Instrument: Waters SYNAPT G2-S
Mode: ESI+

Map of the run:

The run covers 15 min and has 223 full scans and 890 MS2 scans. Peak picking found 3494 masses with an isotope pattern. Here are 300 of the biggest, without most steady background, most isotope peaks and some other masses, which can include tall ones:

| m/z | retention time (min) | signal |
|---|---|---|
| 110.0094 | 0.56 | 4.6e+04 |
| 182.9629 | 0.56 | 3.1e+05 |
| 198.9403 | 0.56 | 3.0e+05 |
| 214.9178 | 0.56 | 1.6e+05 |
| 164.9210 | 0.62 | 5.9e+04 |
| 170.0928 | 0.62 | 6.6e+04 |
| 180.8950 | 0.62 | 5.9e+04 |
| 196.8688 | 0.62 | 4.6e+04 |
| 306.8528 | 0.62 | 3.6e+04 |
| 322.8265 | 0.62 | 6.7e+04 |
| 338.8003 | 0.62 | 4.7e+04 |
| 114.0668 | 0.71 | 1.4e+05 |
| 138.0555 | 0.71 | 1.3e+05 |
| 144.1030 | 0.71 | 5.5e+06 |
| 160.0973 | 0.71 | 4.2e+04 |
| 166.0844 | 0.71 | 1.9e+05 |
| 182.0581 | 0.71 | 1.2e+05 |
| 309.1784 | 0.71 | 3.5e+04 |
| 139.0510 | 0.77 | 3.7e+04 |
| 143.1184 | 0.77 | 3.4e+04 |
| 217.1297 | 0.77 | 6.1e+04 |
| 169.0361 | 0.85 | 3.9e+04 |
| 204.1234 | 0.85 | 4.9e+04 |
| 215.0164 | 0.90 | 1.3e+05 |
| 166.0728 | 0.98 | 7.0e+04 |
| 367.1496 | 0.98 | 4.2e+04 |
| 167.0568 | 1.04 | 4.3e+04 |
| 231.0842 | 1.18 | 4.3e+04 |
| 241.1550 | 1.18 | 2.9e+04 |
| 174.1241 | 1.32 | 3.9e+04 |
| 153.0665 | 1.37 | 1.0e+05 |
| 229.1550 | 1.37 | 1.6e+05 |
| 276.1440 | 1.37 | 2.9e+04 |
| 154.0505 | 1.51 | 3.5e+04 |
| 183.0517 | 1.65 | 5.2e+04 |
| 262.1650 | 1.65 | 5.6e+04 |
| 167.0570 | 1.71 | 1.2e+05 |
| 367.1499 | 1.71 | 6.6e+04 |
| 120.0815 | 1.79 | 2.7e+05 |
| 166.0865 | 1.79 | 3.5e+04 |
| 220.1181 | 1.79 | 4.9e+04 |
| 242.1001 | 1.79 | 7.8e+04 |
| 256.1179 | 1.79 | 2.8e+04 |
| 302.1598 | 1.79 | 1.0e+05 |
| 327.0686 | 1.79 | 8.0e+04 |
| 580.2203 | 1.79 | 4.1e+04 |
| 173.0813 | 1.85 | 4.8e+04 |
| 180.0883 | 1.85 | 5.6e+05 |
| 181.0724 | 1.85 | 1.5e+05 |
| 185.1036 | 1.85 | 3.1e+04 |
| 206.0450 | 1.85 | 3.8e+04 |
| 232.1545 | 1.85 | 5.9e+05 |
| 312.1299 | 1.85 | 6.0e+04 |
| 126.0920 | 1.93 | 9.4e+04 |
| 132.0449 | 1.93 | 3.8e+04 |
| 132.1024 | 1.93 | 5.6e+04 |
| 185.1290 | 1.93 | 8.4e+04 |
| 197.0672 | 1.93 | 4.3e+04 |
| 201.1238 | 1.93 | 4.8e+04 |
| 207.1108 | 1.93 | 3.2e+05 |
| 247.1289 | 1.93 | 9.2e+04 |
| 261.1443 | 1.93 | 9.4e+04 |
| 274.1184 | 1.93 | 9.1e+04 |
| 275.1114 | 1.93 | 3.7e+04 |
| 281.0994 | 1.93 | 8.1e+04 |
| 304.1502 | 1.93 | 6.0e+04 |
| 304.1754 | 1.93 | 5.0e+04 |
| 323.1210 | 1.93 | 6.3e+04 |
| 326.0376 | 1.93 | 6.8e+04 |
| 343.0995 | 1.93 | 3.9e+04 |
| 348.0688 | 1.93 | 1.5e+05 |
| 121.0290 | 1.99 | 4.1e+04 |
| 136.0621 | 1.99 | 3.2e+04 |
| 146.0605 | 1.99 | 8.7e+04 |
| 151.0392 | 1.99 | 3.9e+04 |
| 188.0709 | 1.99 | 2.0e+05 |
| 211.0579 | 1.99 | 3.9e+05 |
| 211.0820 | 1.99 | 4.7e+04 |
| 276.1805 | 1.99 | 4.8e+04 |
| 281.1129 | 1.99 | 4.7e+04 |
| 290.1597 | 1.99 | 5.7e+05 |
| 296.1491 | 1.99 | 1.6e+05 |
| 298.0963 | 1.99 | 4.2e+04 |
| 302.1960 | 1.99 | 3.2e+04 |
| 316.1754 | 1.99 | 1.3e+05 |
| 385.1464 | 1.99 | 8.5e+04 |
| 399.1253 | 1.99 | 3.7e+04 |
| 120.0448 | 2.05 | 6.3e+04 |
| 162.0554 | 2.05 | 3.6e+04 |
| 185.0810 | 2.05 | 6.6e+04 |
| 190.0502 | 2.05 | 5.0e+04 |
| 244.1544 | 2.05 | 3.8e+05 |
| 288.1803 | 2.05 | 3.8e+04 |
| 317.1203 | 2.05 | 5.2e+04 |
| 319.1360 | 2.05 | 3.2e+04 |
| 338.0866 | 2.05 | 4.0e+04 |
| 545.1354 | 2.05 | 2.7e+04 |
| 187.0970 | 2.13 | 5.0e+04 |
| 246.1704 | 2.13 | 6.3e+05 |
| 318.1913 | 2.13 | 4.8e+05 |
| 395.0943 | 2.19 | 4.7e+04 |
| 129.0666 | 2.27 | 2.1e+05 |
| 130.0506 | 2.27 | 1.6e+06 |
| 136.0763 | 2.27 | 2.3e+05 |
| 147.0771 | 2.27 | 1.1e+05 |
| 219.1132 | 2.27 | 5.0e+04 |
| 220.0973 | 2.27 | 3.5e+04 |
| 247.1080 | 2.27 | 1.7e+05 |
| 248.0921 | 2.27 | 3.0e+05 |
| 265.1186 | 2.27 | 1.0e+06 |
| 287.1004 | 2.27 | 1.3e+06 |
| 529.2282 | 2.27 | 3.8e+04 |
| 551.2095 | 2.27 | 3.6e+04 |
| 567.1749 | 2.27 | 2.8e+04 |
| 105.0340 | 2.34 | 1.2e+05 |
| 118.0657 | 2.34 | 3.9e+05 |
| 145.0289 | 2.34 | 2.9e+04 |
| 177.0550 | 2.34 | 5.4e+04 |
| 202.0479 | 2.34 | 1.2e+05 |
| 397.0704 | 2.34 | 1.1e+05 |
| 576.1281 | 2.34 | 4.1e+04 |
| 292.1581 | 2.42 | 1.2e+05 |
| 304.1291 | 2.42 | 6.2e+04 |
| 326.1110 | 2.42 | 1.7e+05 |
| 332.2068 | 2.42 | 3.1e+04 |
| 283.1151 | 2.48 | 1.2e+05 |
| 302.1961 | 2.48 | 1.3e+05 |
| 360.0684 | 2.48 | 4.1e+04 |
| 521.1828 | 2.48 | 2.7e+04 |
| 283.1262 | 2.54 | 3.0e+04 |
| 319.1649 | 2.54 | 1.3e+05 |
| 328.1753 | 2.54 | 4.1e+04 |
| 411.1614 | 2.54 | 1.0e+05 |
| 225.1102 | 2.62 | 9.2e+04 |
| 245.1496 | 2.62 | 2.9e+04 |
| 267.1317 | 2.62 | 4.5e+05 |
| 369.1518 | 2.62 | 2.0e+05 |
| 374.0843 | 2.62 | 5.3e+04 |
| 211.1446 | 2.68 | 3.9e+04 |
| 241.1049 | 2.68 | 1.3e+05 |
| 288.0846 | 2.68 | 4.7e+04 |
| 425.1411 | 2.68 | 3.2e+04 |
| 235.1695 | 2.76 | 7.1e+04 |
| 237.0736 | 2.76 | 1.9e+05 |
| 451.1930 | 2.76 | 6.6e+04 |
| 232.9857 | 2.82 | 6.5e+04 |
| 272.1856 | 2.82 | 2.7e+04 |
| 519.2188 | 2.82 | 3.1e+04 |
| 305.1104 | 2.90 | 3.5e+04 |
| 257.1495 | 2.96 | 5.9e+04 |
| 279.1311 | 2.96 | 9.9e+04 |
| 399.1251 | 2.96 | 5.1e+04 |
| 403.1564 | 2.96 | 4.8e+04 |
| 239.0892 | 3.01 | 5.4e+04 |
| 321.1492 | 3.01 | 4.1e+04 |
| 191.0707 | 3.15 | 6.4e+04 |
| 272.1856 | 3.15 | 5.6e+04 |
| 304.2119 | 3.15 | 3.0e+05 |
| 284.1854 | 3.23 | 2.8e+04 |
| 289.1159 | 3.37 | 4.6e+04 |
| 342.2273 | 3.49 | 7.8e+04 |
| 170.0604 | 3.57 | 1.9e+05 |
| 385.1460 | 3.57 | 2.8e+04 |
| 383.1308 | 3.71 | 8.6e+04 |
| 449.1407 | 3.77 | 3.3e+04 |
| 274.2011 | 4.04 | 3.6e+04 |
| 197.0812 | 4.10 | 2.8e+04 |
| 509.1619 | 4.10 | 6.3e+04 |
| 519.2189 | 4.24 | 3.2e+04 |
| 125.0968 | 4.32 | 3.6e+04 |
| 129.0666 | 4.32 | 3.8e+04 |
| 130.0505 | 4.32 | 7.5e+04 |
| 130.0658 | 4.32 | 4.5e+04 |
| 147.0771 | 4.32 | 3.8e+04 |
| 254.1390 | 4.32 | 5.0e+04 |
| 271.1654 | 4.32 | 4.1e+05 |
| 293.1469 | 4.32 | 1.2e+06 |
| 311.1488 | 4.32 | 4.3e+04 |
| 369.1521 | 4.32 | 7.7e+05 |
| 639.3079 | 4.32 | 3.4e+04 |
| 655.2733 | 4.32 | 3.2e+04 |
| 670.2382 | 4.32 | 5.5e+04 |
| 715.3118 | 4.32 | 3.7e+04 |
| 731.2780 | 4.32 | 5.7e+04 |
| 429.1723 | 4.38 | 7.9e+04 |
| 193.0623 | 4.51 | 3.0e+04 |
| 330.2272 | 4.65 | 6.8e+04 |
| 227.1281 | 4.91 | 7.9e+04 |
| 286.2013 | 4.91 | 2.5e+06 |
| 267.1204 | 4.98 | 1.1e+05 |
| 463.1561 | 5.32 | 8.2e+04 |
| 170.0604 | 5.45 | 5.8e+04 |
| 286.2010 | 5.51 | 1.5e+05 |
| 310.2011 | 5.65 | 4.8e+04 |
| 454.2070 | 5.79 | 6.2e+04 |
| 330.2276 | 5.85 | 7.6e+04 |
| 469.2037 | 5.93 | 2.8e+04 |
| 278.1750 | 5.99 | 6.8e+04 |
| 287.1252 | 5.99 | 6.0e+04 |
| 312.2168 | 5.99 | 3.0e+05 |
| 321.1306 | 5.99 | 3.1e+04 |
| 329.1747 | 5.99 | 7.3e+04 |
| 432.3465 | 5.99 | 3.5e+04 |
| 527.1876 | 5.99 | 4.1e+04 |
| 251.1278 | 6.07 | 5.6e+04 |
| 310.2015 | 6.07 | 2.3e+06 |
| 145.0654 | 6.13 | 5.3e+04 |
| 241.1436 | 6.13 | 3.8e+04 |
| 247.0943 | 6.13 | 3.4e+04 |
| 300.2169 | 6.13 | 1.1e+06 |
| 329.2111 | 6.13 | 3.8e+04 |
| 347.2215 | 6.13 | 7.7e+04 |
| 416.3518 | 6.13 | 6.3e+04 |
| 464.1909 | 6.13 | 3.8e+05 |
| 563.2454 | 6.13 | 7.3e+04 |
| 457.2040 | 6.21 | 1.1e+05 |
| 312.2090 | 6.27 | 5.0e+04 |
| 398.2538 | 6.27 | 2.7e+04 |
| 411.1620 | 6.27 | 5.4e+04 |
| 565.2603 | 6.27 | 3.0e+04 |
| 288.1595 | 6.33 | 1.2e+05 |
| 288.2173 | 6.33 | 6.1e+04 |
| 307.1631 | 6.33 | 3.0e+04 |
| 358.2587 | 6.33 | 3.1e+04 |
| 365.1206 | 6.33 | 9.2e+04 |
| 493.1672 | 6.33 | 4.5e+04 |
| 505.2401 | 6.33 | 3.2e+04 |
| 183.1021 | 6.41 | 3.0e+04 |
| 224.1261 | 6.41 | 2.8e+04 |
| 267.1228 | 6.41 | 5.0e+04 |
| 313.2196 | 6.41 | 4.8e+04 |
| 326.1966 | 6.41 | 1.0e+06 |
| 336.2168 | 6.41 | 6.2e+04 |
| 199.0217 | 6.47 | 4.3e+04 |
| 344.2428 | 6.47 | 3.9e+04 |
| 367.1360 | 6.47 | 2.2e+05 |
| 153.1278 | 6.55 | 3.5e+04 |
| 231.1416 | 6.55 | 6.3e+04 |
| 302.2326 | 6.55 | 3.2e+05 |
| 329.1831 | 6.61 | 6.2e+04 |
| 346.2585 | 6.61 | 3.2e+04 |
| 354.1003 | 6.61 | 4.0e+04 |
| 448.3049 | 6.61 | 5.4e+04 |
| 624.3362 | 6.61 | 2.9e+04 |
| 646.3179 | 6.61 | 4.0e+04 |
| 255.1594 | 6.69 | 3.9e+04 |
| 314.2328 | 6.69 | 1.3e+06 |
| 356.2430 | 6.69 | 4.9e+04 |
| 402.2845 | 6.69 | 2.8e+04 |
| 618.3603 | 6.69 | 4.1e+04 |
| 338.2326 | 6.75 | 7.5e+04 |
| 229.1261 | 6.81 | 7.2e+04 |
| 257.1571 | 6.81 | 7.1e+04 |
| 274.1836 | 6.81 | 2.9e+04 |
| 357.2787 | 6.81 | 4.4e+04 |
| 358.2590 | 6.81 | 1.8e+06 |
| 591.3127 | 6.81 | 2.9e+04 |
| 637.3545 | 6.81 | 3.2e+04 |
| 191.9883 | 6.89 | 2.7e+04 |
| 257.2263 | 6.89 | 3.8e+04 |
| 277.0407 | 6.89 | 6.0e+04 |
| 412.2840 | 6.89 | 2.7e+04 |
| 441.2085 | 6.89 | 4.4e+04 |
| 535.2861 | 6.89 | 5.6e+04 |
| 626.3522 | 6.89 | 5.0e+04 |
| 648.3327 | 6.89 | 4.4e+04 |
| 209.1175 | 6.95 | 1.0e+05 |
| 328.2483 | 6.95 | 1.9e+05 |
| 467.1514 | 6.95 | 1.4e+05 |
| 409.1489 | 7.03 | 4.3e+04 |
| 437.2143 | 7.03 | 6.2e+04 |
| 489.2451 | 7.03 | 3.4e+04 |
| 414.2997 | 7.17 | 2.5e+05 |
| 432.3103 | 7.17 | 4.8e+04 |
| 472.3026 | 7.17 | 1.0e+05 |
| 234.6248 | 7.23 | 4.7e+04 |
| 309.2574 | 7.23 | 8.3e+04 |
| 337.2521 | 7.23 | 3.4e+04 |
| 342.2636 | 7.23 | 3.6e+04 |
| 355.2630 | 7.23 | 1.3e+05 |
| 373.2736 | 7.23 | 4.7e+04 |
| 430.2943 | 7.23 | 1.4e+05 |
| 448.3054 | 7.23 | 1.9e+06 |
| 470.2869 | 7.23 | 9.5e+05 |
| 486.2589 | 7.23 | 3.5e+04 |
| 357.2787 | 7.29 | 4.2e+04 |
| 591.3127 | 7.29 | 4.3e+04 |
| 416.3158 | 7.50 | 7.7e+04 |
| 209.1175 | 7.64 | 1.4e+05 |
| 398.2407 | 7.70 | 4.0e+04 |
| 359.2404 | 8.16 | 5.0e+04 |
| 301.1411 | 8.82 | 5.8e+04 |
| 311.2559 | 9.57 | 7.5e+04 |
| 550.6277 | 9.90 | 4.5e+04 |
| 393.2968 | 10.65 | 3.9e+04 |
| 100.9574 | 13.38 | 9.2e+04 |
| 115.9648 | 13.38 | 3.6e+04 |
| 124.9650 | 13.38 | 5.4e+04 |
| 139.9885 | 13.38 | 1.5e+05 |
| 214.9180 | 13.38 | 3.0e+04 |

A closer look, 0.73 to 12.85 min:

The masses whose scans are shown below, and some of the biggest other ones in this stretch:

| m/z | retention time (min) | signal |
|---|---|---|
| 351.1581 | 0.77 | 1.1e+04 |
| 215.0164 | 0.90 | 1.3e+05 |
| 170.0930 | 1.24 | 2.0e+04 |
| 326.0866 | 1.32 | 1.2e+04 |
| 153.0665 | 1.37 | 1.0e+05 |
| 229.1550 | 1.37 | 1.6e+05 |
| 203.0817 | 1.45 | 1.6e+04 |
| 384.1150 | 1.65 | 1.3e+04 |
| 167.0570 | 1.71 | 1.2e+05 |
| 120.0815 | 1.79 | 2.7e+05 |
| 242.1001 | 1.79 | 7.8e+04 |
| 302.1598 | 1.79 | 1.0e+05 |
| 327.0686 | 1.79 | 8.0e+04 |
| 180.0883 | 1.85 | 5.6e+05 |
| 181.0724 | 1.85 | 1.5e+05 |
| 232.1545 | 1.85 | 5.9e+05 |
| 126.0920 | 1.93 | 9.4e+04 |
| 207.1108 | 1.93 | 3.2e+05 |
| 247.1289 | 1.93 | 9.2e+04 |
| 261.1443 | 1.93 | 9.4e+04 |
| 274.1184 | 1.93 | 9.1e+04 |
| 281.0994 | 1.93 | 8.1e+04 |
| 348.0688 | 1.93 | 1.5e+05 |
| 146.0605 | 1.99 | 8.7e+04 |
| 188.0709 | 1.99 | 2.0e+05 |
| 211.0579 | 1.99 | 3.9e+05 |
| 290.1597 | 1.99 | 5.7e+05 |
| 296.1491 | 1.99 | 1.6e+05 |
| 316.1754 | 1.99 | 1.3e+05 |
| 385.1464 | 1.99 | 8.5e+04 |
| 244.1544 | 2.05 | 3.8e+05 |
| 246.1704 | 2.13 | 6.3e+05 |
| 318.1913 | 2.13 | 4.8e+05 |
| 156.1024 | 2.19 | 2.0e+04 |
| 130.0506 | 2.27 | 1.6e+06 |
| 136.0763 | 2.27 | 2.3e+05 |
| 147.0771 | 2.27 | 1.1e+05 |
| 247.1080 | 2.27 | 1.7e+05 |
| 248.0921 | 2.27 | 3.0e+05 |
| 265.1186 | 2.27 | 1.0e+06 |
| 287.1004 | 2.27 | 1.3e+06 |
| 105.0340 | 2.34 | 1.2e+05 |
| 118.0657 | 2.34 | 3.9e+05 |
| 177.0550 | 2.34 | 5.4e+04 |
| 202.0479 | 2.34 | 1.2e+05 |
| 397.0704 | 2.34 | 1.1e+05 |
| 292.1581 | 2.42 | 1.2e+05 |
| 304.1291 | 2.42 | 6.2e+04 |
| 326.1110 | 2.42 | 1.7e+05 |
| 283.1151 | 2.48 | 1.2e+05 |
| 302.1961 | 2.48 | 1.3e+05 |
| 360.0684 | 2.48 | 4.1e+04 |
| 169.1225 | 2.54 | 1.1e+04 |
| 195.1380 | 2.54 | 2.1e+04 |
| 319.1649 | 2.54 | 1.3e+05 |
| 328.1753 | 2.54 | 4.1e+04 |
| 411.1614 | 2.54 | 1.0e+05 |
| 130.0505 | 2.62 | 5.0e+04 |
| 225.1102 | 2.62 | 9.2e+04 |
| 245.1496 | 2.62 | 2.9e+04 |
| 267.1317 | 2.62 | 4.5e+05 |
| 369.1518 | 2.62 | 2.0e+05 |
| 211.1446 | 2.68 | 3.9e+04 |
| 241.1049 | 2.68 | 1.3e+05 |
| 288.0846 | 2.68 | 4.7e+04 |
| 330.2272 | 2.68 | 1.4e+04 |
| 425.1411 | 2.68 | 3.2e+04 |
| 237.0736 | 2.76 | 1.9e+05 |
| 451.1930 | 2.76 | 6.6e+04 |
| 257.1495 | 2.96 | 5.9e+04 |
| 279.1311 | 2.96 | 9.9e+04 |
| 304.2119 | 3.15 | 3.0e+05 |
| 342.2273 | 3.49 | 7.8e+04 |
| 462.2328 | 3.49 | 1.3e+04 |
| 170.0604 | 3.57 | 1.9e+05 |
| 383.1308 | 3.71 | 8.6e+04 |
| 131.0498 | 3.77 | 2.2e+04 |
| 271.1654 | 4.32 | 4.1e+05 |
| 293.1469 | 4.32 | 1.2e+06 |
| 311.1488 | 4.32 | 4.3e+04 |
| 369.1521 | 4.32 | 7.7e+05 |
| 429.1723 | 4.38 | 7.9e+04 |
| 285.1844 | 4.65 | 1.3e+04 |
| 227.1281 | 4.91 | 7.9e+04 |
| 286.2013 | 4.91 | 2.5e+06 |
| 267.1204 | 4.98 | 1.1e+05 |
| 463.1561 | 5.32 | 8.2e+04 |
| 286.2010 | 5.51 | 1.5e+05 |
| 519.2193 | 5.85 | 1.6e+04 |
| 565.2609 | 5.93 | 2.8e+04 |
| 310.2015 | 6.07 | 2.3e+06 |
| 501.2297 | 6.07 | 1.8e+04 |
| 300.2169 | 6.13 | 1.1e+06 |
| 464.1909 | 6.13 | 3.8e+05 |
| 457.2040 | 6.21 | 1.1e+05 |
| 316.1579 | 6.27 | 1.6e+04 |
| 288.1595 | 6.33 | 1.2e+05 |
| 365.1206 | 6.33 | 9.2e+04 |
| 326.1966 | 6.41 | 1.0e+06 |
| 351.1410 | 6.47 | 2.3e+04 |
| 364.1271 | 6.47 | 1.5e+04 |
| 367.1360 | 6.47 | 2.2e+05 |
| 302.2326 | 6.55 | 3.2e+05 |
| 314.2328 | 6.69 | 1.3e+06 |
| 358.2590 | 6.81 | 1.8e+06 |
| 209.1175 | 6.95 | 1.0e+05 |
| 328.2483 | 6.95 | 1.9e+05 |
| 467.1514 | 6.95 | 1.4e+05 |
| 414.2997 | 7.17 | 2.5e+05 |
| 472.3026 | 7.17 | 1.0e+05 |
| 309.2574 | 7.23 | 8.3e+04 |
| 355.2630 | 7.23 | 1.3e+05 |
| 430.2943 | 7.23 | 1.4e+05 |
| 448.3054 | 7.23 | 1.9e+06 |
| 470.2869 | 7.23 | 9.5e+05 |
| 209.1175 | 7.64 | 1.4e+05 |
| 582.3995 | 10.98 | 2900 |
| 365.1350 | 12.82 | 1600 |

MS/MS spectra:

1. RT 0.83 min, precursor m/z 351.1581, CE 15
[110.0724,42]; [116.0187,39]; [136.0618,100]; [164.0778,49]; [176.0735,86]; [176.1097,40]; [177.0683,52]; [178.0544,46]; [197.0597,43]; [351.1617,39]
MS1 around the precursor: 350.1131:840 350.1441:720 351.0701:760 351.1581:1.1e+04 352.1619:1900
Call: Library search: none. Tentative formulas, best first: C14H27N2O6S+ 0.12.

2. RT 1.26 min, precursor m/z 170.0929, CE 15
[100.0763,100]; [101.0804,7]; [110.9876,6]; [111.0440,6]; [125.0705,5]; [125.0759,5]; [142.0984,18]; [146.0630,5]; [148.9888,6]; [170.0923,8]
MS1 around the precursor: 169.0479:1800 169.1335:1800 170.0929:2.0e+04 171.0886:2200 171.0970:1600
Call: Likely formula C7H11N3O2 ([M+H]+, ion C7H12N3O2+). (p = 0.92).
Chance of each structure for C7H11N3O2 [M+H]+:
COC1CC2C(=O)N=C(N)N2C1: 0.46
something else: 0.54
Peaks:
m/z 100.0763 C5H10NO+ (loss of C2H2N2O)
m/z 111.0440 C6H7O2+ (loss of CH5N3)
m/z 125.0705 C6H9N2O+ (loss of CH3NO)
m/z 142.0984 C6H12N3O+ (loss of CO)
m/z 170.0923 C7H12N3O2+ (precursor)

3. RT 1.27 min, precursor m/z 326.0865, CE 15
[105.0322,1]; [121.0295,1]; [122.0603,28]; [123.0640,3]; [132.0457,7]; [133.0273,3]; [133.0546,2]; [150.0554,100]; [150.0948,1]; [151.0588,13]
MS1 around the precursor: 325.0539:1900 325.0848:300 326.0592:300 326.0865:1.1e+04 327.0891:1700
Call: Likely formula C14H15NO8 ([M+H]+, ion C14H16NO8+). (p = 0.93). Likely class: Organooxygen compounds.
Peaks:
m/z 122.0603 C7H8NO+
m/z 132.0457 C8H6NO+ (loss of C6H10O7)
m/z 150.0554 C8H8NO2+ (loss of C6H8O6)

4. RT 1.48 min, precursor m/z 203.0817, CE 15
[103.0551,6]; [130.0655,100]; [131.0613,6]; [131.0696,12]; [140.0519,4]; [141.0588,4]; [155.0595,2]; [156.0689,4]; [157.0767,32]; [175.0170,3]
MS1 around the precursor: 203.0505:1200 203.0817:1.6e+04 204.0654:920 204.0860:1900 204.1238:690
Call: Likely formula C11H10N2O2 ([M+H]+, ion C11H11N2O2+). (p = 0.88).
Chance of each structure for C11H10N2O2 [M+H]+:
Imino-tryptophan, N=C(Cc1c[nH]c2ccccc12)C(=O)O: 0.09
2-(1H-1,4-benzodiazepin-3-yl)acetic acid, O=C(O)CC1=CNc2ccccc2C=N1: 0.03
something else: 0.88
Peaks:
m/z 103.0551 C8H7+ (loss of C3H4N2O2)
m/z 130.0655 C9H8N+ (loss of C2H3NO2)
m/z 131.0613 C8H7N2+ (loss of C3H4O2)
m/z 157.0767 C10H9N2+ (loss of CH2O2)

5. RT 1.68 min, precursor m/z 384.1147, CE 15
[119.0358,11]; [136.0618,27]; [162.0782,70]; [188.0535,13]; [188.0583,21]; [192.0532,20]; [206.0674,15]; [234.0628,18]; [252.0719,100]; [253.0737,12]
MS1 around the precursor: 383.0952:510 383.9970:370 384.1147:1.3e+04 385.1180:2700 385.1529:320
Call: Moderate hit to S-N6-succinyladenosine, O=C(O)CC(Nc1ncnc2c1ncn2C1OC(CO)C(O)C1O)C(=O)O; C14H17N5O8 as [M+H]+. The formula is firmer than the structure. Belongs to Nucleosides, nucleotides, and analogues / Purine nucleosides.
Peaks:
m/z 119.0358 C5H3N4+
m/z 162.0782 C7H8N5+

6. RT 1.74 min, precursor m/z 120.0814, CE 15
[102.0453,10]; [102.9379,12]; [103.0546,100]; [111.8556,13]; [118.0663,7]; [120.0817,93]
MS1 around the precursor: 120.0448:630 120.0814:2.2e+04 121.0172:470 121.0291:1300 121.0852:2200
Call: The ion is C8H10N+. (p = 0.96).
Peaks:
m/z 103.0546 C8H7+ (loss of NH3)
m/z 120.0817 C8H10N+ (precursor)

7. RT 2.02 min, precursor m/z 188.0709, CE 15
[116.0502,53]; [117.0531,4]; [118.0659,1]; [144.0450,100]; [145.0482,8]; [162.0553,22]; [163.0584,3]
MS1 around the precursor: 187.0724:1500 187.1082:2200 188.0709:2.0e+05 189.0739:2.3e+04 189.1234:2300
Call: The ion is C11H10NO2+. (p = 0.96). Likely class: Indoles and derivatives.
Peaks:
m/z 116.0502 C8H6N+ (loss of C3H4O2)
m/z 144.0450 C9H6NO+ (loss of C2H4O)
m/z 162.0553 C9H8NO2+ (loss of C2H2)

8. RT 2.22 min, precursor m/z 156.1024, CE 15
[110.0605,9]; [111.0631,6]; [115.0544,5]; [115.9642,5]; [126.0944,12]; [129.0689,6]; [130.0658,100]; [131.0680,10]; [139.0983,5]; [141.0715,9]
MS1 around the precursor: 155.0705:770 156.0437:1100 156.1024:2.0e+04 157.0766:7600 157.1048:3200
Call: Ion formula probably C8H14NO2+. Some main peaks are unassigned, so the spectrum may be mixed.

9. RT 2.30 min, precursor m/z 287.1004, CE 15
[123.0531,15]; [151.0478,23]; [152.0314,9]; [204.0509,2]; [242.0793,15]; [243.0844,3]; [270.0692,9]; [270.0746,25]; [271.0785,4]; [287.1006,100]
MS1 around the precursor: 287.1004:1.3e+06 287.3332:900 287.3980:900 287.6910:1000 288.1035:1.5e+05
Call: [M+Na]+ of C13H16N2O4: Phenylacetylglutamine, NC(=O)CCC(NC(=O)Cc1ccccc1)C(=O)O, or an isomer much like it. (p = 0.97). Likely class: Carboxylic acids and derivatives.
Chance of each structure for C13H16N2O4 [M+Na]+:
Phenylacetylglutamine, NC(=O)CCC(NC(=O)Cc1ccccc1)C(=O)O: 0.43
something else: 0.57
Peaks:
m/z 123.0531 C4H8N2NaO+ (loss of C9H8O3)
m/z 151.0478 C5H8N2NaO2+ (loss of C8H8O2)
m/z 152.0314 C5H7NNaO3+ (loss of C8H9NO)
m/z 242.0793 C12H13NNaO3+ (loss of CH3NO)
m/z 270.0746 C13H13NNaO4+ (loss of NH3)
m/z 287.1006 C13H16N2NaO4+ (precursor)

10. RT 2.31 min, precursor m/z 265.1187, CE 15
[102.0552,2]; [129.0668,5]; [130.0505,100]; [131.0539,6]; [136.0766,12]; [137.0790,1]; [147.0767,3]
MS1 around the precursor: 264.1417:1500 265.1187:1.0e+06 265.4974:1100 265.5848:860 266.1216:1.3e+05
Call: Elutes with scan 9, and together they fit one molecule, C13H16N2O4, as [M+Na]+ there and [M+H]+ here. Phenylacetylglutamine, NC(=O)CCC(NC(=O)Cc1ccccc1)C(=O)O; C13H16N2O4, [M+H]+. No standard was run. (p = 0.94). Likely class: Carboxylic acids and derivatives.
Chance of each structure for C13H16N2O4 [M+H]+:
Phenylacetylglutamine, NC(=O)CCC(NC(=O)Cc1ccccc1)C(=O)O: 0.94
something else: 0.06
Peaks:
m/z 129.0668 C5H9N2O2+ (loss of C8H8O2)
m/z 130.0505 C5H8NO3+ (loss of C8H9NO)
m/z 136.0766 C8H10NO+ (loss of C5H7NO3)

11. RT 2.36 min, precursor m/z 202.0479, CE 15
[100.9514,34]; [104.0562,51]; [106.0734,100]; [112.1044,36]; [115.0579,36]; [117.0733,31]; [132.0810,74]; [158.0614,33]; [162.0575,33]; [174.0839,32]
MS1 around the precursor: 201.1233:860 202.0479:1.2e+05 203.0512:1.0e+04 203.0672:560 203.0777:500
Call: Ion formula probably C9H9NNaO3+. This ion alone may not settle the call. Some main peaks are unassigned, so the spectrum may be mixed.

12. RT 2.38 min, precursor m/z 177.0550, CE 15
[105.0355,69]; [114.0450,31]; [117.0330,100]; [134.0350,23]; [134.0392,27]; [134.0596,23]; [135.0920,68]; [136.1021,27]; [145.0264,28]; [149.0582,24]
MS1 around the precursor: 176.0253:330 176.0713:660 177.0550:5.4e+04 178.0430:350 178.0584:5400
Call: Ion formula probably C10H9O3+. Some main peaks are unassigned, so the spectrum may be mixed.

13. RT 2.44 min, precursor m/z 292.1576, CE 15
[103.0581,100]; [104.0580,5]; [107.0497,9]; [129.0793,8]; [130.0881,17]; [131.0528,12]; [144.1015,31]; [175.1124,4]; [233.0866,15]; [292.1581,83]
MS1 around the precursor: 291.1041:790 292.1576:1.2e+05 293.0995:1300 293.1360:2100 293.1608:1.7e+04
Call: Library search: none. Tentative formulas, best first: C13H26NO4S+ 0.55. Top candidate: [M+H]+ of C13H25NO4S. Assuming C13H26NO4S+: peaks explained: 175.1124 C12H15O+, 144.1015 C7H14NO2+, 131.0528 C6H11OS+, 107.0497 C7H7O+, 103.0581 C5H11S+.

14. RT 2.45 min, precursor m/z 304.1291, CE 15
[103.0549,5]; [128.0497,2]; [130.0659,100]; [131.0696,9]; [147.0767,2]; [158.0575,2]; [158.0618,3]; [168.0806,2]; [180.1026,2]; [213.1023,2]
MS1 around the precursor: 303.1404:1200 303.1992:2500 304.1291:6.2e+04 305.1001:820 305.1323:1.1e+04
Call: Likely formula C15H17N3O4 ([M+H]+, ion C15H18N3O4+). (p = 0.99). Likely class: Carboxylic acids and derivatives.
Chance of each structure for C15H17N3O4 [M+H]+:
indol-3-ylacetylglutamine, NC(=O)CCC(NC(=O)Cc1c[nH]c2ccccc12)C(=O)O: 0.21
NC(=O)C(CCC(=O)O)NC(=O)Cc1c[nH]c2ccccc12 (in silico): 0.03
something else: 0.76
Peaks:
m/z 103.0549 C8H7+
m/z 130.0659 C9H8N+ (loss of C6H10N2O4)

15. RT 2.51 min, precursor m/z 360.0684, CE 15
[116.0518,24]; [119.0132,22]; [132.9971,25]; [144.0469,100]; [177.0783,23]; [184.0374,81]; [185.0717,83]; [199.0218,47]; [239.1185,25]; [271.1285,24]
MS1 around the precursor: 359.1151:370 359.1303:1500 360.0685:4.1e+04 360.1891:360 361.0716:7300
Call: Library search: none. No formula scored well. Precursor loses C6H8O6 to 184.0374.

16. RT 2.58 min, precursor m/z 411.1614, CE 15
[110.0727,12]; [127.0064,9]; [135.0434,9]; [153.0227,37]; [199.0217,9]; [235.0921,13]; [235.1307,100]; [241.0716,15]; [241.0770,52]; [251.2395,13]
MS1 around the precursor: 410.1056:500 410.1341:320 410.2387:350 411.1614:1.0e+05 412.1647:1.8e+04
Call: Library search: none. No formula scored well. Precursor loses C6H8O6 to 235.1307.

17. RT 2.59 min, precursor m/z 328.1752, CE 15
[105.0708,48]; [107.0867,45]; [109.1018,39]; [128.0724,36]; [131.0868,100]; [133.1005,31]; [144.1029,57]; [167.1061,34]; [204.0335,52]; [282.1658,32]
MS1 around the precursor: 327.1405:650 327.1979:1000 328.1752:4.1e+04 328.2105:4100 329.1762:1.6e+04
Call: Ion formula probably C16H26NO6+. (p = 0.60).
Chance of each structure:
C=C(C)C(=O)OCC(=O)OC12CC3CC(O)(CC(O)(C3)C1)C2 as [M+NH4]+: 0.09
CCC1(C(=O)O)C=C(C)C(CNCC(OC)OC)=C(C(=O)O)C1 as [M+H]+: 0.05
CCCC#CC#CC=CCOC1OC(CO)C(O)C(O)C1O as [M+NH4]+: 0.04
something else: 0.82
Peaks:
m/z 105.0708 C8H9+
m/z 107.0867 C8H11+
m/z 109.1018 C8H13+
m/z 131.0868 C10H11+ (loss of C6H15NO6)
m/z 133.1005 C10H13+ (loss of C6H13NO6)
m/z 144.1029 C7H14NO2+ (loss of C9H12O4)
m/z 167.1061 C10H15O2+ (loss of C6H11NO4)

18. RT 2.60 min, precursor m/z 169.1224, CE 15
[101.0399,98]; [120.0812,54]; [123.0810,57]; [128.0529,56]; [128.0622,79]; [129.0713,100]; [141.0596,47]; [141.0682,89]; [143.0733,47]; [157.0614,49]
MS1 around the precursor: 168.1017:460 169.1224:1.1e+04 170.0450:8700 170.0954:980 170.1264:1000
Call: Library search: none. No formula scored well. Precursor loses C2H6O to 123.0810.

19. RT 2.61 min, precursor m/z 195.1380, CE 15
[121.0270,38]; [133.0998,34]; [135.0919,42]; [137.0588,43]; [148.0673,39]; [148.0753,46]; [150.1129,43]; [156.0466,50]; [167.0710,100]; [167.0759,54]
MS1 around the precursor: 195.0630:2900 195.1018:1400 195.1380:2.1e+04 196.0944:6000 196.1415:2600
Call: Ion formula probably C12H19O2+. Some main peaks are unassigned, so the spectrum may be mixed.

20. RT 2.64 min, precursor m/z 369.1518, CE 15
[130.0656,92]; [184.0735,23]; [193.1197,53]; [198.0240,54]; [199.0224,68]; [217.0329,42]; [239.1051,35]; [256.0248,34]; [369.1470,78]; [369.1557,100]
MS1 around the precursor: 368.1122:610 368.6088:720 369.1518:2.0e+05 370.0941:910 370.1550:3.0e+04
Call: Ion formula probably C16H26NaO8+. A better scan would help confirm this.

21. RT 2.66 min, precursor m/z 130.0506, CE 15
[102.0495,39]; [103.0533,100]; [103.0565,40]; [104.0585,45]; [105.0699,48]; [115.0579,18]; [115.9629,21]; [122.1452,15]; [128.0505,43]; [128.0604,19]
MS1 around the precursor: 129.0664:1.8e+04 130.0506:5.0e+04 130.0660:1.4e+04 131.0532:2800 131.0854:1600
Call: Ion formula probably C5H8NO3+. A better scan would help confirm this. Some main peaks are unassigned, so the spectrum may be mixed.

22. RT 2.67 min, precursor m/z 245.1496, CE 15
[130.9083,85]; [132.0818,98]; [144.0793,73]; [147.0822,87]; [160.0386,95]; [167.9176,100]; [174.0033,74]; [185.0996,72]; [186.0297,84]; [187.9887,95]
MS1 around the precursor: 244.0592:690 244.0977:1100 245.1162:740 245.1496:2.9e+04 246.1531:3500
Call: Ion formula probably C11H21N2O4+. This ion alone may not settle the call. Some main peaks are unassigned, so the spectrum may be mixed.

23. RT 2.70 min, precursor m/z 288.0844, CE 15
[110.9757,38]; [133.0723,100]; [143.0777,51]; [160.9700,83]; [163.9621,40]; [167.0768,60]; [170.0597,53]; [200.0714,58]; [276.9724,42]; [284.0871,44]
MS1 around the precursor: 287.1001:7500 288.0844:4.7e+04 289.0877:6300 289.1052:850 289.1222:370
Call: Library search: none. No formula scored well.

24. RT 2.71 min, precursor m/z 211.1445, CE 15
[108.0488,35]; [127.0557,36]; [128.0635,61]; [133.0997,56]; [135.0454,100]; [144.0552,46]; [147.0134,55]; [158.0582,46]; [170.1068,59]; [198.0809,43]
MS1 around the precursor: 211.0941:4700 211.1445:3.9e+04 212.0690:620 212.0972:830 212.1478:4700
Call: Ion formula probably C11H19N2O2+. A better scan would help confirm this. Some main peaks are unassigned, so the spectrum may be mixed.

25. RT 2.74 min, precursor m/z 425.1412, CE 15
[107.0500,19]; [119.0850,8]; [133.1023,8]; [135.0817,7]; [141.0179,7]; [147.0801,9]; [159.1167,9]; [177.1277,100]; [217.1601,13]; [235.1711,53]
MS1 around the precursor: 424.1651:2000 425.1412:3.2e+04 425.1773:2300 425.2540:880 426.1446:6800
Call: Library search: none. Tentative formulas, best first: C24H25O5S+ 0.09. Fragments with one fitting formula: 159.1167 C12H15+, 135.0817 C9H11O+, 133.1023 C10H13+, 107.0500 C7H7O+.

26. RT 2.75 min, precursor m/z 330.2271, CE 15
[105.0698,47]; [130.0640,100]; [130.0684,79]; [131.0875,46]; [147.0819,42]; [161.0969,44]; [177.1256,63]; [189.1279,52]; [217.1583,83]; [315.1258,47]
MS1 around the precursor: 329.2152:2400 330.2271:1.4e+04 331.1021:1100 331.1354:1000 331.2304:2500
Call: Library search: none. No formula scored well. Fragments with one fitting formula: 105.0698 C8H9+.

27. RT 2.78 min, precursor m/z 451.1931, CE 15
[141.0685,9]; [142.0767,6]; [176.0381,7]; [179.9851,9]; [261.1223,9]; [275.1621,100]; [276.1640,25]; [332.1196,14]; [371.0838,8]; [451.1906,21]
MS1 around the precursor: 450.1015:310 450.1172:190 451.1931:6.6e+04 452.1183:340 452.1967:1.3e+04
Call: Likely formula C21H32O9 ([M+Na]+, ion C21H32NaO9+). A better scan would help confirm this. (p = 0.91).
Peaks:
m/z 275.1621 C15H24NaO3+ (loss of C6H8O6)
m/z 451.1906 C21H32NaO9+ (precursor)

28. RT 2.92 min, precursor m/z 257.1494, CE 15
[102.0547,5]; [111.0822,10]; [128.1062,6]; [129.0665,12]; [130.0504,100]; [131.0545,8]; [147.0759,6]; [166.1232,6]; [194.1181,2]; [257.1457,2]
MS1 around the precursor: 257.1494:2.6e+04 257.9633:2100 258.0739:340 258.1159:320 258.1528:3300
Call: Likely formula C12H20N2O4 ([M+H]+, ion C12H21N2O4+). (p = 0.93). Likely class: Carboxylic acids and derivatives.
Chance of each structure for C12H20N2O4 [M+H]+:
C=CCCCCC(=O)NC(CCC(N)=O)C(=O)O (in silico): 0.08
N(2)-[(2E)-3-methylhex-2-enoyl]-glutamine, CCCC(C)=CC(=O)NC(CCC(N)=O)C(=O)O: 0.03
something else: 0.89
Peaks:
m/z 102.0547 C4H8NO2+ (loss of C8H13NO2)
m/z 128.1062 C7H14NO+ (loss of C5H7NO3)
m/z 129.0665 C5H9N2O2+ (loss of C7H12O2)
m/z 130.0504 C5H8NO3+ (loss of C7H13NO)
m/z 147.0759 C5H11N2O3+ (loss of C7H10O)
m/z 166.1232 C10H16NO+ (loss of C2H5NO3)

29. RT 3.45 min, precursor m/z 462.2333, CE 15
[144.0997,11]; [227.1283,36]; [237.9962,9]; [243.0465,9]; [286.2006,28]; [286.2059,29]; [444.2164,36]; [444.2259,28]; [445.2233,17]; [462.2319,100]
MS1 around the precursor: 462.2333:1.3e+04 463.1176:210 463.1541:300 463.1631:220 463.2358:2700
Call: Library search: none. No formula scored well. Precursor loses H2O to 444.2259, C6H8O6 to 286.2006.

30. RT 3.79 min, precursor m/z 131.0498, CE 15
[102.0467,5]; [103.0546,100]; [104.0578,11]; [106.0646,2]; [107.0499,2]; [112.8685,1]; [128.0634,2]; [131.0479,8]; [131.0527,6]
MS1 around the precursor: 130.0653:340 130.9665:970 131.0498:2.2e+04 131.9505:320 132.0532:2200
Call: The ion is C9H7O+. (p = 0.99).
Chance of each structure for C9H8O2 [M+H-H2O]+:
Cinnamic acid, O=C(O)C=Cc1ccccc1: 0.20
something else: 0.80
Peaks:
m/z 103.0546 C8H7+ (loss of CO)
m/z 131.0479 C9H7O+ (precursor)

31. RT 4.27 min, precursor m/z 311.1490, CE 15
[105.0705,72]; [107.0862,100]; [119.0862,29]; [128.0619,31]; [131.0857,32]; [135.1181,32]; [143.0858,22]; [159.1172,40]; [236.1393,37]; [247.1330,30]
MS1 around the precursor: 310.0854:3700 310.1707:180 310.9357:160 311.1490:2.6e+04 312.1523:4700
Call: Likely formula C16H22O6 ([M+H]+, ion C16H23O6+). (p = 0.89).
Peaks:
m/z 105.0705 C8H9+
m/z 107.0862 C8H11+
m/z 119.0862 C9H11+ (loss of C7H12O6)
m/z 131.0857 C10H11+ (loss of C6H12O6)
m/z 135.1181 C10H15+ (loss of C6H8O6)
m/z 143.0858 C11H11+ (loss of C5H12O6)
m/z 159.1172 C12H15+ (loss of C4H8O6)
m/z 247.1330 C15H19O3+ (loss of CH2O2 + H2O)

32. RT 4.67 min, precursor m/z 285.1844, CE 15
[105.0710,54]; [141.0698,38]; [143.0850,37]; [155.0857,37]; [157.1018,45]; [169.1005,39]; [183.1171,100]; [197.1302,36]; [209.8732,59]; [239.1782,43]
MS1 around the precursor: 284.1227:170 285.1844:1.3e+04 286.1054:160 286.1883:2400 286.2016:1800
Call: The ion is C19H25O2+. (p = 0.99).
Peaks:
m/z 105.0710 C8H9+ (loss of C11H16O2)
m/z 141.0698 C11H9+ (loss of C8H16O2)
m/z 143.0850 C11H11+ (loss of C8H14O2)
m/z 155.0857 C12H11+ (loss of C7H14O2)
m/z 157.1018 C12H13+ (loss of C7H12O2)
m/z 169.1005 C13H13+ (loss of C6H12O2)
m/z 183.1171 C14H15+ (loss of C5H10O2)
m/z 239.1782 C18H23+ (loss of CH2O2)

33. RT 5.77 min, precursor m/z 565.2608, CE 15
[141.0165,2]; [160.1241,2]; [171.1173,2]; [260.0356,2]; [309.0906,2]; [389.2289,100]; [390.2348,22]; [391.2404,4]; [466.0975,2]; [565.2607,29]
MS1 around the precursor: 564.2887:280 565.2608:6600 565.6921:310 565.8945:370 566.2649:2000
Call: Likely formula C27H42O11 ([M+Na]+, ion C27H42NaO11+). (p = 0.95).
Chance of each structure for C27H42O11 [M+Na]+:
Cortolone-3-glucuronide, CC12CC(OC3OC(C(=O)O)C(O)C(O)C3O)CCC1CCC1C2C(=O)CC2(C)C1CCC2(O)C(O)CO: 0.21
CC12CCC(O)CC1CCC1C2C(O)CC2(C)C1CCC2(O)C(=O)COC1OC(C(=O)O)C(O)C(O)C1O: 0.11
CC12CCC(OC3OC(C(=O)O)C(O)C(O)C3O)CC1CCC1C2C(O)CC2(C)C1CCC2(O)C(=O)CO: 0.08
CC12CC(=O)C(OC3OC(C(=O)O)C(O)C(O)C3O)CC1CCC1C2C(O)CC2(C)C1CCC2(O)CCO: 0.05
something else: 0.55
Peaks:
m/z 389.2289 C21H34NaO5+ (loss of C6H8O6)
m/z 565.2607 C27H42NaO11+ (precursor)

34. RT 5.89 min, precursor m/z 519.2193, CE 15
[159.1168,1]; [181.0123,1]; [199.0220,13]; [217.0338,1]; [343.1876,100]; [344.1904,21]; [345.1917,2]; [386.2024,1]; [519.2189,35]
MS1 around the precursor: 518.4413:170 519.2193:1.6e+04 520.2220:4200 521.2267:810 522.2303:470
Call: Likely formula C25H36O10 ([M+Na]+, ion C25H36NaO10+). (p = 0.93).
Peaks:
m/z 199.0220 C6H8NaO6+
m/z 343.1876 C19H28NaO4+ (loss of C6H8O6)
m/z 519.2189 C25H36NaO10+ (precursor)

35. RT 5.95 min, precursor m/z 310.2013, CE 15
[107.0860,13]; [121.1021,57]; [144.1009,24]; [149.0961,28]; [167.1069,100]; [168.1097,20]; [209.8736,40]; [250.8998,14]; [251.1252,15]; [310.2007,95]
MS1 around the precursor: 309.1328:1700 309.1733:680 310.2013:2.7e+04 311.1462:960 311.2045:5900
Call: The ion is C17H28NO4+. (p = 0.99).
Peaks:
m/z 107.0860 C8H11+
m/z 121.1021 C9H13+ (loss of C8H15NO4)
m/z 144.1009 C7H14NO2+ (loss of C10H14O2)
m/z 149.0961 C10H13O+ (loss of C7H15NO3)
m/z 167.1069 C10H15O2+ (loss of C7H13NO2)
m/z 310.2007 C17H28NO4+ (precursor)

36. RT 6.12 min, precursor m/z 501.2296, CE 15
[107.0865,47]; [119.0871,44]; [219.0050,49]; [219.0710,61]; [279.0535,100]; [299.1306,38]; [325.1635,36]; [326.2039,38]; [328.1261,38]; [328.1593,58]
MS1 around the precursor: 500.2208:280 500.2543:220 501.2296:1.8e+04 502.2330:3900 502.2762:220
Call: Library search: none. No formula scored well. Fragments with one fitting formula: 107.0865 C8H11+.

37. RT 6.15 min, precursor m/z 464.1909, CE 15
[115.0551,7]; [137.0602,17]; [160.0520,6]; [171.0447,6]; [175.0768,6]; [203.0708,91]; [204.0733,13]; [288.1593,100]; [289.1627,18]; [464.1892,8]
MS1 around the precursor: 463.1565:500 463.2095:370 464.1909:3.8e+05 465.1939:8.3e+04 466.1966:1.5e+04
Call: Likely formula C23H29NO9 ([M+H]+, ion C23H30NO9+). (p = 0.96). Likely class: Organooxygen compounds.
Chance of each structure for C23H29NO9 [M+H]+:
COc1cc(C=CC=CC(=O)N2CCCCC2)ccc1OC1OC(C(=O)O)C(O)C(O)C1O (in silico): 0.21
COc1ccc(C=CC=CC(=O)N2CCCCC2)cc1OC1OC(C(=O)O)C(O)C(O)C1O (in silico): 0.03
something else: 0.76
Peaks:
m/z 115.0551 C9H7+
m/z 137.0602 C8H9O2+
m/z 171.0447 C11H7O2+
m/z 175.0768 C11H11O2+
m/z 203.0708 C12H11O3+
m/z 288.1593 C17H22NO3+ (loss of C6H8O6)
m/z 464.1892 C23H30NO9+ (precursor)

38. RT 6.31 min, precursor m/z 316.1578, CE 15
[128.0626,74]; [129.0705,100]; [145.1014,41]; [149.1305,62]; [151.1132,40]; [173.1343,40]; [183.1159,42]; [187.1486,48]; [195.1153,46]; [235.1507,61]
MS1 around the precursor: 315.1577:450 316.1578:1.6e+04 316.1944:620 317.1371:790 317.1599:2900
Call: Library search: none. No formula scored well. Fragments with one fitting formula: 151.1132 C10H15O+, 145.1014 C11H13+, 129.0705 C10H9+.

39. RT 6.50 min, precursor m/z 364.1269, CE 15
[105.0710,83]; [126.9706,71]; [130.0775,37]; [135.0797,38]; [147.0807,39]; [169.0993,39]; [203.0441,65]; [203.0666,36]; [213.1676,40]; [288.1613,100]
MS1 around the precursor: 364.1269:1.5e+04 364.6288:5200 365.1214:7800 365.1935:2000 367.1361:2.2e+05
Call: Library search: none. No formula scored well. Fragments with one fitting formula: 105.0710 C8H9+.

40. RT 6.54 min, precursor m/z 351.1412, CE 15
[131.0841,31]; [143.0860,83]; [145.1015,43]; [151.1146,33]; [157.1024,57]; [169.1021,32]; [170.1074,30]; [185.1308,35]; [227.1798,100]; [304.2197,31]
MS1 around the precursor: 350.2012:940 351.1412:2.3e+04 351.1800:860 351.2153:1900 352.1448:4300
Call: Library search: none. No formula scored well. Fragments with one fitting formula: 169.1021 C13H13+, 157.1024 C12H13+, 145.1015 C11H13+, 143.0860 C11H11+.

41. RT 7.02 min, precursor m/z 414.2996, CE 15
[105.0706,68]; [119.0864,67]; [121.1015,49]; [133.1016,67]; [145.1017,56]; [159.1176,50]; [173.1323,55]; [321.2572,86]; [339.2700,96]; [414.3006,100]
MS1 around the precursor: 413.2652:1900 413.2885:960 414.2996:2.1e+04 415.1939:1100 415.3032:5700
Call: The ion is C26H40NO3+. (p = 1.00). Likely class: Steroids and steroid derivatives.
Peaks:
m/z 105.0706 C8H9+
m/z 119.0864 C9H11+
m/z 121.1015 C9H13+
m/z 133.1016 C10H13+
m/z 145.1017 C11H13+
m/z 159.1176 C12H15+
m/z 173.1323 C13H17+
m/z 321.2572 C24H33+ (loss of C2H7NO3)
m/z 339.2700 C24H35O+ (loss of C2H5NO2)
m/z 414.3006 C26H40NO3+ (precursor)

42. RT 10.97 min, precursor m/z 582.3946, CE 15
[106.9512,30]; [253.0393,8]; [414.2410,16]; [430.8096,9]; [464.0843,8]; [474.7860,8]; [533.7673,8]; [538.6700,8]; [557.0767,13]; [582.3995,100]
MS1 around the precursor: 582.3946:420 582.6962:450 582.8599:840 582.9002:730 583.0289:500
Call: Likely multiply charged ion. This ion alone may not settle the call. (p = 0.90) The spectrum may be mixed.

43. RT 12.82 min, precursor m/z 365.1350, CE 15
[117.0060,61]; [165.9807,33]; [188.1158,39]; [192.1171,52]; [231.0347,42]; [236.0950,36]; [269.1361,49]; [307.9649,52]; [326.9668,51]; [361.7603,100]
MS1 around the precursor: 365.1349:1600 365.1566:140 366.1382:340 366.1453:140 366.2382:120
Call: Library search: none. No formula scored well. Precursor loses C5H7NO3 to 236.0950.

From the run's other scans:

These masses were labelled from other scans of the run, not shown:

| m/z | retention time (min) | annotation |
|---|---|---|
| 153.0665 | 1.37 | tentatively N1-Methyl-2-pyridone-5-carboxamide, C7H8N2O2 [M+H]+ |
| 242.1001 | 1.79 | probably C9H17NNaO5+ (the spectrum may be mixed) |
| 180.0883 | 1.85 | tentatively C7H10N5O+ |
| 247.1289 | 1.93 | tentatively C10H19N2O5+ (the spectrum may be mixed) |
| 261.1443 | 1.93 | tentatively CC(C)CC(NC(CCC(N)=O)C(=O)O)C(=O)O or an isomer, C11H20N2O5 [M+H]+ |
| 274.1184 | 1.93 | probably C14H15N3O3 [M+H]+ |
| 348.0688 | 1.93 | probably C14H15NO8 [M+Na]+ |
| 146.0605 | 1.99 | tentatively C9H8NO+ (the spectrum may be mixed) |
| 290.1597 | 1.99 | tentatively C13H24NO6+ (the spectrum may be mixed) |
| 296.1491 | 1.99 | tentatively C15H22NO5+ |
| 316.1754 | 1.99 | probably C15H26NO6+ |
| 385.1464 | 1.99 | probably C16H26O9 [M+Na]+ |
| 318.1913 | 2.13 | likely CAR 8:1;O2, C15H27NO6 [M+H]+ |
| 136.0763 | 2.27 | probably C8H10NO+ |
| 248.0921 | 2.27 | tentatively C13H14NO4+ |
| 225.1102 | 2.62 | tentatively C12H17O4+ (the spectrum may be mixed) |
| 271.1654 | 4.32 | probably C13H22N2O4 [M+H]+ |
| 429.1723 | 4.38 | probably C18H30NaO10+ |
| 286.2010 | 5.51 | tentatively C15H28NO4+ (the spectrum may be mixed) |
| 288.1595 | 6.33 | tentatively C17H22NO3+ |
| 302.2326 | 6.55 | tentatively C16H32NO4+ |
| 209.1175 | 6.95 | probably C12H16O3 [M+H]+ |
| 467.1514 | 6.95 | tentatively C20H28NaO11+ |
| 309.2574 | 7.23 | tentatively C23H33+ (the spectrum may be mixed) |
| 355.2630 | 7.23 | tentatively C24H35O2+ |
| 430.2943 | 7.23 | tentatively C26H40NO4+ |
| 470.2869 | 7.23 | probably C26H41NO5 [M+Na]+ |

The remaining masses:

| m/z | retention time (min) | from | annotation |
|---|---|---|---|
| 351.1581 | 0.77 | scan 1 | unlabelled |
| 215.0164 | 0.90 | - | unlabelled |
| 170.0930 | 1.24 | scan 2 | probably C7H11N3O2 [M+H]+ |
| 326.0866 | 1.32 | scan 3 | probably C14H15NO8 [M+H]+ |
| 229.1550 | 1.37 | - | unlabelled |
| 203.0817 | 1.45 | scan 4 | probably C11H10N2O2 [M+H]+ |
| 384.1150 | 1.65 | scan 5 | tentatively S-N6-succinyladenosine or an isomer, C14H17N5O8 [M+H]+ |
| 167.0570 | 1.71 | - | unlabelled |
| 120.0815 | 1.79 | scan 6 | C8H10N+ |
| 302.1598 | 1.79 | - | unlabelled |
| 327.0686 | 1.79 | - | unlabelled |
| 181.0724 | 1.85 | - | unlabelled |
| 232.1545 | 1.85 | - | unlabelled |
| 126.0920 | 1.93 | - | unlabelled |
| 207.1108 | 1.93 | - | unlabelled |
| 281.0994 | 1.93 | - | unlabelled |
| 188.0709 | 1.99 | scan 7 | C11H10NO2+ |
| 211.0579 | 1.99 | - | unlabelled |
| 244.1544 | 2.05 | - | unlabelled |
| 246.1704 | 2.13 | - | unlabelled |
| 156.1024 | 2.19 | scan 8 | tentatively C8H14NO2+ (the spectrum may be mixed) |
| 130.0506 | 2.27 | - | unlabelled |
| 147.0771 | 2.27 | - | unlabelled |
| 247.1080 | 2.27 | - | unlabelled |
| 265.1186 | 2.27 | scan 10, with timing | probably [M+H]+ of the molecule that gives 287.1004 (Phenylacetylglutamine or an isomer) |
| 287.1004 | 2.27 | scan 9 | Phenylacetylglutamine or an isomer, C13H16N2O4 [M+Na]+ |
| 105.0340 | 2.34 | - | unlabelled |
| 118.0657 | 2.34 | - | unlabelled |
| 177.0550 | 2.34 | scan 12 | tentatively C10H9O3+ (the spectrum may be mixed) |
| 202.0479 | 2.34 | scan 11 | tentatively C9H9NNaO3+ (the spectrum may be mixed) |
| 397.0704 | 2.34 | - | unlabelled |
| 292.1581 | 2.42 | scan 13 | unlabelled |
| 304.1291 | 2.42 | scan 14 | probably C15H17N3O4 [M+H]+ |
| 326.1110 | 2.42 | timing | probably [M+Na]+ of the molecule that gives 304.1291 (C15H17N3O4) |
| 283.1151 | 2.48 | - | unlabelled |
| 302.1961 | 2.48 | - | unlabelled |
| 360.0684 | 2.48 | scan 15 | unlabelled |
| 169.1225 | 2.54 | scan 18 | unlabelled |
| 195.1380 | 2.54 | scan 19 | tentatively C12H19O2+ (the spectrum may be mixed) |
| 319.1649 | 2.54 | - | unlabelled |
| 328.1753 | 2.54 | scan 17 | tentatively C16H26NO6+ |
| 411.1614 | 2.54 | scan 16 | unlabelled |
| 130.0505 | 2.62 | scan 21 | tentatively C5H8NO3+ (the spectrum may be mixed) |
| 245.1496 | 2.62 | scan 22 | tentatively C11H21N2O4+ (the spectrum may be mixed) |
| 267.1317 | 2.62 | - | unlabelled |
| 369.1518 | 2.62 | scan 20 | tentatively C16H26NaO8+ |
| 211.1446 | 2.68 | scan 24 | tentatively C11H19N2O2+ (the spectrum may be mixed) |
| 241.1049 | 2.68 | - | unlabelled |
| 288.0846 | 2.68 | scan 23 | unlabelled |
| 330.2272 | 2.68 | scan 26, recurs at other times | unlabelled (perhaps background, or a peak's tail) |
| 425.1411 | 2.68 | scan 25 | unlabelled |
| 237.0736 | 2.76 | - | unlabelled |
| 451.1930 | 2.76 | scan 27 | probably C21H32O9 [M+Na]+ |
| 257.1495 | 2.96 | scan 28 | probably C12H20N2O4 [M+H]+ |
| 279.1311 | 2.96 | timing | probably [M+Na]+ of the molecule that gives 257.1495 (C12H20N2O4) |
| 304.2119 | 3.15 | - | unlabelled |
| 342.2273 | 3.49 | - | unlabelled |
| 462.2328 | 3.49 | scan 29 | unlabelled |
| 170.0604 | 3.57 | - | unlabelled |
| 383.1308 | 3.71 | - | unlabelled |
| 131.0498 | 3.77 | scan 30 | C9H7O+ |
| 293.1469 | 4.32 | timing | probably [M+Na]+ of the molecule that gives 271.1654 (C13H22N2O4) |
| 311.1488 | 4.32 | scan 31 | probably C16H22O6 [M+H]+ |
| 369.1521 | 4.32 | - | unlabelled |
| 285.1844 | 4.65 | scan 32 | C19H25O2+ |
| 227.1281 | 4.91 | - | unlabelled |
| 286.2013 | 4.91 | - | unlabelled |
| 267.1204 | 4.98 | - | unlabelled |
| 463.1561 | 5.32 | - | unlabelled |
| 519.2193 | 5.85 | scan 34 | probably C25H36O10 [M+Na]+ |
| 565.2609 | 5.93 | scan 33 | probably C27H42O11 [M+Na]+ |
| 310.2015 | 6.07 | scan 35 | C17H28NO4+ |
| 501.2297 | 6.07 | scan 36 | unlabelled |
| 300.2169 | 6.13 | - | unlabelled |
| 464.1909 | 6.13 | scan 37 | probably C23H29NO9 [M+H]+ |
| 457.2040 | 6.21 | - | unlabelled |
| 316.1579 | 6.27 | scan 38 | unlabelled |
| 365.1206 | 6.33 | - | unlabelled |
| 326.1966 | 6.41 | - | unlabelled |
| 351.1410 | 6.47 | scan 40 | unlabelled |
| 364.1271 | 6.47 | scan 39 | unlabelled |
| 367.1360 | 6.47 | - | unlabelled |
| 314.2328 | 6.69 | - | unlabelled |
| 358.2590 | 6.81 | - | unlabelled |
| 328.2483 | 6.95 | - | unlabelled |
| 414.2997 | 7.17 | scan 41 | C26H40NO3+ |
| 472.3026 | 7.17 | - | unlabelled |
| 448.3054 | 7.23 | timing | probably [M+H]+ of the molecule that gives 470.2869 (C26H41NO5) |
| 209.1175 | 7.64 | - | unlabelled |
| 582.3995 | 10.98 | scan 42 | probably a multiply charged ion |
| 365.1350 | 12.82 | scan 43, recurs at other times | unlabelled (perhaps background, or a peak's tail) |

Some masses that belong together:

- At 2.27 min, 2 masses probably come from one molecule, Phenylacetylglutamine or an isomer (C13H16N2O4): 287.1004 [M+Na]+ and 265.1186 [M+H]+.
- At 2.42 min, 2 masses probably come from one molecule, C15H17N3O4: 304.1291 [M+H]+ and 326.1110 [M+Na]+.
- At 2.96 min, 2 masses probably come from one molecule, C12H20N2O4: 257.1495 [M+H]+ and 279.1311 [M+Na]+.
- At 4.32 min, 2 masses probably come from one molecule, C13H22N2O4: 271.1654 [M+H]+ and 293.1469 [M+Na]+.
- At 7.23 min, 2 masses probably come from one molecule, C26H41NO5: 470.2869 [M+Na]+ and 448.3054 [M+H]+.